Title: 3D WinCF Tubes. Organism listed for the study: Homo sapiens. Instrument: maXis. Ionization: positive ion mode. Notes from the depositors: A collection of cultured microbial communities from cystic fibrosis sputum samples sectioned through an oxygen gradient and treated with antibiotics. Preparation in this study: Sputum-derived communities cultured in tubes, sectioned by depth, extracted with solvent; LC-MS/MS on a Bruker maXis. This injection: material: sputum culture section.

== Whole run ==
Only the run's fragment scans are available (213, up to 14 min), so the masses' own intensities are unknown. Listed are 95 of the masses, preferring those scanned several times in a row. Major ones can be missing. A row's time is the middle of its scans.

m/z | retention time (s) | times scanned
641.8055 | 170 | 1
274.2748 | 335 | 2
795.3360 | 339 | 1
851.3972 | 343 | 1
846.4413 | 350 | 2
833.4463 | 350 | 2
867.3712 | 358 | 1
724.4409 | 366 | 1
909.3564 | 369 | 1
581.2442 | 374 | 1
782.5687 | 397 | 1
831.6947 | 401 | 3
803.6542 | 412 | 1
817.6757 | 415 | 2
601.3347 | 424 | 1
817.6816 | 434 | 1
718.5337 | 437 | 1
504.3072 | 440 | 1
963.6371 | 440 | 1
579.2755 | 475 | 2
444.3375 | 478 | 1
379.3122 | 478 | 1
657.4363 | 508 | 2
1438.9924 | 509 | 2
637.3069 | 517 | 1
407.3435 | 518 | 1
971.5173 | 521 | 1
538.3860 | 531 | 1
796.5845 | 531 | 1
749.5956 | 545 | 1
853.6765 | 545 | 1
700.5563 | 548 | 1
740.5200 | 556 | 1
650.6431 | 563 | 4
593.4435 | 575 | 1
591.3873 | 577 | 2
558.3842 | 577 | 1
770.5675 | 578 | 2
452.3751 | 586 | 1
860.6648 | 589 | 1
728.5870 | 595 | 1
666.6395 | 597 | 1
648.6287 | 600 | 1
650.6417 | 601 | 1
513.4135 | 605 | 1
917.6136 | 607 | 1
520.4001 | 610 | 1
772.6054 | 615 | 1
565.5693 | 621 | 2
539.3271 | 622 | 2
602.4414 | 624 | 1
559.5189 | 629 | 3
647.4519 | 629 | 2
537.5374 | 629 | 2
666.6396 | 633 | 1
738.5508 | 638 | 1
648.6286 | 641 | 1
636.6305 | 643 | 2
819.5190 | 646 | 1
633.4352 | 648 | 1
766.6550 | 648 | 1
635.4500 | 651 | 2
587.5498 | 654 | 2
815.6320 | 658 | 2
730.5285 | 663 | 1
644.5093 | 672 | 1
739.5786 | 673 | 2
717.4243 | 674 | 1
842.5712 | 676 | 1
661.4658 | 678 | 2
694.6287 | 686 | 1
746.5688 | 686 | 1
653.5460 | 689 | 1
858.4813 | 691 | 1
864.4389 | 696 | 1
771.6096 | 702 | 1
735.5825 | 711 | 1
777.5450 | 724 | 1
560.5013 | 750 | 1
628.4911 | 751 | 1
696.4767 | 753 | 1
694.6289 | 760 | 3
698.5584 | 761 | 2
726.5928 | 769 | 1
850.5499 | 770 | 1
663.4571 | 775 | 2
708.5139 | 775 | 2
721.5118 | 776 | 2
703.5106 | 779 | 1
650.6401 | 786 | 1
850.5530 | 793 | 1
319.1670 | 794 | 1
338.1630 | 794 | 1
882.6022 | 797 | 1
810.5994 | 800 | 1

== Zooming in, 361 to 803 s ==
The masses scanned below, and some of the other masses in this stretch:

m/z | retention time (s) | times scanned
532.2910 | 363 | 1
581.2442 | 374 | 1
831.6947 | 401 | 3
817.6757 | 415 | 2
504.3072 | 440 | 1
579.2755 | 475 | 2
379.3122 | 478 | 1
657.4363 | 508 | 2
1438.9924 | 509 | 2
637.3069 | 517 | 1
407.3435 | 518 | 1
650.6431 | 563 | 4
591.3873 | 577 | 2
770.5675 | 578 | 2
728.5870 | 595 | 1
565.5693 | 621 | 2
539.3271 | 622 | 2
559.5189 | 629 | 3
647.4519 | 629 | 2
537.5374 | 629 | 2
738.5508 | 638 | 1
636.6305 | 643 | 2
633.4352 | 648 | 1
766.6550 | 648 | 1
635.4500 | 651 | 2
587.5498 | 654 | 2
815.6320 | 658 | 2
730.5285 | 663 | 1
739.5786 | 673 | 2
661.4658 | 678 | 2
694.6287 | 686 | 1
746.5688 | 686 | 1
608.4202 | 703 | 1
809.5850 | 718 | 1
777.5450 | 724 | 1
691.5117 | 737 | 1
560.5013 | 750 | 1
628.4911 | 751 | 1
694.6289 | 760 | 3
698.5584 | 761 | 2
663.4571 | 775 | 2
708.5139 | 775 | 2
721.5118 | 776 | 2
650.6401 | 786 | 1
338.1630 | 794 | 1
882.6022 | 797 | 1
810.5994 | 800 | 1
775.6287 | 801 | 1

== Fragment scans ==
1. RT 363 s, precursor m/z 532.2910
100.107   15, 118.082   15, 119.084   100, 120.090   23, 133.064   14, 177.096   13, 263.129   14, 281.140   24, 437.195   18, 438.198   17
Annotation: Not annotated.

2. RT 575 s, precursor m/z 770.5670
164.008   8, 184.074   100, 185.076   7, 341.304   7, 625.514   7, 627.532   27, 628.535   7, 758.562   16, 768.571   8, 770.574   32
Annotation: Ion formula probably C43H81NO8P+. Likely class: Glycerophospholipids.
Annotated peaks:
  770.574 C43H81NO8P+ (precursor)
  627.532 C41H71O4+
  341.304 C21H41O3+

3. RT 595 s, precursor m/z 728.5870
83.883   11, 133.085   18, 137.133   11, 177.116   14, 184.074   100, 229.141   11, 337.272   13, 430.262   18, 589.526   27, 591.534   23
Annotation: By mass alone: 137.133 C10H17+.

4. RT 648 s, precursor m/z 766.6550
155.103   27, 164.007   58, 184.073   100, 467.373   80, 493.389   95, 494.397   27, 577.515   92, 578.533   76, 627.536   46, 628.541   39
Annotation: No confident match or formula.

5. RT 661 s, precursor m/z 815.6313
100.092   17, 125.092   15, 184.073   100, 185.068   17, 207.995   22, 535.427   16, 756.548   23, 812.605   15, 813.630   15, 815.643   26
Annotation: Unassigned.

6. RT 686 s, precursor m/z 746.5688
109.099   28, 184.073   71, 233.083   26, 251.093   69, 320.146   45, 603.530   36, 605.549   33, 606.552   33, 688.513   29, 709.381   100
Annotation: Ion formula probably C41H81NO8P+.

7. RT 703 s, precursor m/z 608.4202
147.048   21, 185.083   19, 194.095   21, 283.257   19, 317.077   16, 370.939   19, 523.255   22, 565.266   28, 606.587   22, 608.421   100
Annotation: Ion formula probably C36H60NNaO3P+. Another ion of the same compound would help confirm this. Some main peaks are unassigned, so the spectrum may be mixed.

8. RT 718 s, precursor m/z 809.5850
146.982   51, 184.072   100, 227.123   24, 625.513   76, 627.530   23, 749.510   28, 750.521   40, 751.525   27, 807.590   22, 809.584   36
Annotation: Tentatively the lipid PC 38:5 (C46H82NO8P, [M+H]+). What was isolated is the M+1 isotope of that ion.

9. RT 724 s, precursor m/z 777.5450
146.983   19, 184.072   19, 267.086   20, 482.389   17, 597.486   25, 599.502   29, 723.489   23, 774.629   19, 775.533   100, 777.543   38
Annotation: Ion formula probably C43H79NaO8P+. Another ion of the same compound would help confirm this.

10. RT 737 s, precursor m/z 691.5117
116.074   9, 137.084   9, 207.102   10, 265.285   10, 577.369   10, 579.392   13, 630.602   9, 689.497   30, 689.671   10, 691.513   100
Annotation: Ion formula probably C39H72NaO8+. Another ion of the same compound would help confirm this.

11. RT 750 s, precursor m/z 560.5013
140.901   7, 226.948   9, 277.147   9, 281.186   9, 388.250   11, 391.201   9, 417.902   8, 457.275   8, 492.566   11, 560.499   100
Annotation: Ion formula C34H67NNaO3+; adduct and structure open. Another ion of the same compound would help confirm this.

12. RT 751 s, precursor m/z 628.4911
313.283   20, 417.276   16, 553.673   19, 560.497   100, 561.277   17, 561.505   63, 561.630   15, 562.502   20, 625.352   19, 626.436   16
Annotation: Ion formula probably C37H67NNaO5+. Another ion of the same compound would help confirm this. Some main peaks are unassigned, so the spectrum may be mixed.

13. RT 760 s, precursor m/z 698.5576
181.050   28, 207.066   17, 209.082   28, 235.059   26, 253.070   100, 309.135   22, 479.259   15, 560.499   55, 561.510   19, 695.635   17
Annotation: Ion formula probably C40H76NO8+.
Annotated peaks:
  253.070 C12H13O6+
  235.059 C12H11O5+
  207.066 C11H11O4+
  181.050 C9H9O4+

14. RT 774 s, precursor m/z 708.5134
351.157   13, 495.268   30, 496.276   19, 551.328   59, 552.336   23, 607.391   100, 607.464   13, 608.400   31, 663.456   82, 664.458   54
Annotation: Precursor loses C2H7N to 663.456. Candidate ion formulas, none certain: C37H75NO9P+, score 0.14.

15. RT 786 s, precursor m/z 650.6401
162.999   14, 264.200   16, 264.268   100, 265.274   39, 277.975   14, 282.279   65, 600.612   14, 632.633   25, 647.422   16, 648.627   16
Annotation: Tentatively the lipid Cer 42:1;O2 (C42H83NO3, [M+H]+).
Annotated peaks:
  632.633 C42H82NO2+ loss of H2O
  282.279 C18H36NO+
  264.268 C18H34N+

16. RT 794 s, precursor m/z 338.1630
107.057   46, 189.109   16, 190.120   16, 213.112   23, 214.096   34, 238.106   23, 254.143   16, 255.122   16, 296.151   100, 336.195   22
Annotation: Precursor loses C2H2O to 296.151.

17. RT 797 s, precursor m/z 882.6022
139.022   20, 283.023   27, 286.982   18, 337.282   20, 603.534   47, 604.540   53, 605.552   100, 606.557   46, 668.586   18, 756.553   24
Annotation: Ion formula probably C45H89NO13P+. Another ion of the same compound would help confirm this.
Annotated peaks:
  756.553 C42H79NO8P+
  605.552 C39H73O4+
  603.534 C39H71O4+
  139.022 C3H7O6+

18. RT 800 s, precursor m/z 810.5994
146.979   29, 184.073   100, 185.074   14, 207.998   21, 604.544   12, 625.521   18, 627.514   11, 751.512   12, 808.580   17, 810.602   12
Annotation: Ion C46H85NO8P+, likely [M+H]+ of C46H84NO8P; structure open. Likely class: Glycerophospholipids.
Annotated peaks:
  810.602 C46H85NO8P+ (precursor)
  625.521 C41H69O4+
  207.998 C5H7NO6P+

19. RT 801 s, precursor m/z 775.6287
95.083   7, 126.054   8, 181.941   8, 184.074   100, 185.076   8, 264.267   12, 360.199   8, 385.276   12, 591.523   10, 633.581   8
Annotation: Tentatively the lipid SM 38:1;O3 (C43H87N2O7P, [M+H]+).
Annotated peaks:
  591.523 C33H72N2O4P+
  264.267 C18H34N+
  126.054 C6H8NO2+

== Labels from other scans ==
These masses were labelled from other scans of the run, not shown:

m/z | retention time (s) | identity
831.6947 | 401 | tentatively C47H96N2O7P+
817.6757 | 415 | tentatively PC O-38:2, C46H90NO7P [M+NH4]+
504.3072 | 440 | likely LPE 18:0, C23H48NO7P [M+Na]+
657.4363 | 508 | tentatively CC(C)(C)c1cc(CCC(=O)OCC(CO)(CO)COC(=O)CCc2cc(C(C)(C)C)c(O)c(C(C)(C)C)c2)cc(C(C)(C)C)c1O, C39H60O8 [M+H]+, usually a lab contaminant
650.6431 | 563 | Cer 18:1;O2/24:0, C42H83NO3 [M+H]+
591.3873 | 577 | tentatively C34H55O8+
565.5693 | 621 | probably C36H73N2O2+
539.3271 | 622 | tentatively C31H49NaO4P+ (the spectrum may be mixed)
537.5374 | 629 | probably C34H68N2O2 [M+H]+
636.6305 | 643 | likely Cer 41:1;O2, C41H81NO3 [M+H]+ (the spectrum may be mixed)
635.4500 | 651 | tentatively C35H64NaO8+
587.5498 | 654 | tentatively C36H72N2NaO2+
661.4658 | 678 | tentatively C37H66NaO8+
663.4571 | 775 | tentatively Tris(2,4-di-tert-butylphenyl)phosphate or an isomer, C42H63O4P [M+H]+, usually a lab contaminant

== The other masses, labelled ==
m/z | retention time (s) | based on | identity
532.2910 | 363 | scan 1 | no label
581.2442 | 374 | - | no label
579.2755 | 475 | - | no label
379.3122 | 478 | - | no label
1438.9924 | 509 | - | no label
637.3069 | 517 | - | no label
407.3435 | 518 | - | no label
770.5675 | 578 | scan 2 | tentatively C43H81NO8P+
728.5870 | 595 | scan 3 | no label
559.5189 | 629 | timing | probably [M+Na]+ of the molecule that gives 537.5374 (C34H68N2O2)
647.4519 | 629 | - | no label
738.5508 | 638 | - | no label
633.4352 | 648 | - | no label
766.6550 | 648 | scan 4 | no label
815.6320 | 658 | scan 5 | no label
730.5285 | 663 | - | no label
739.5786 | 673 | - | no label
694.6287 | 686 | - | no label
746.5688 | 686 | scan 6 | tentatively C41H81NO8P+
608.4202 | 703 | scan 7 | tentatively C36H60NNaO3P+ (the spectrum may be mixed)
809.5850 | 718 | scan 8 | perhaps an isotope peak of C46H83NO8P+
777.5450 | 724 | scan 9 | tentatively C43H79NaO8P+
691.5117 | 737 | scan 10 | tentatively C39H72NaO8+
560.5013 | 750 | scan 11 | probably C34H67NNaO3+
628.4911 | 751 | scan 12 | tentatively C37H67NNaO5+ (the spectrum may be mixed)
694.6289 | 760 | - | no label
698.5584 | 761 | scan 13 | tentatively C40H76NO8+
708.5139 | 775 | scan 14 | no label
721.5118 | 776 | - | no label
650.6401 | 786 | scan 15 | tentatively Cer 42:1;O2, C42H83NO3 [M+H]+
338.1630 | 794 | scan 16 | no label
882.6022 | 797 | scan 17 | tentatively C45H89NO13P+
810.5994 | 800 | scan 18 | probably C46H84NO8P [M+H]+
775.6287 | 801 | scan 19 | tentatively SM 38:1;O3, C43H87N2O7P [M+H]+

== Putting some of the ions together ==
- At 629 s, 2 masses probably come from one molecule, C34H68N2O2: 537.5374 [M+H]+ and 559.5189 [M+Na]+.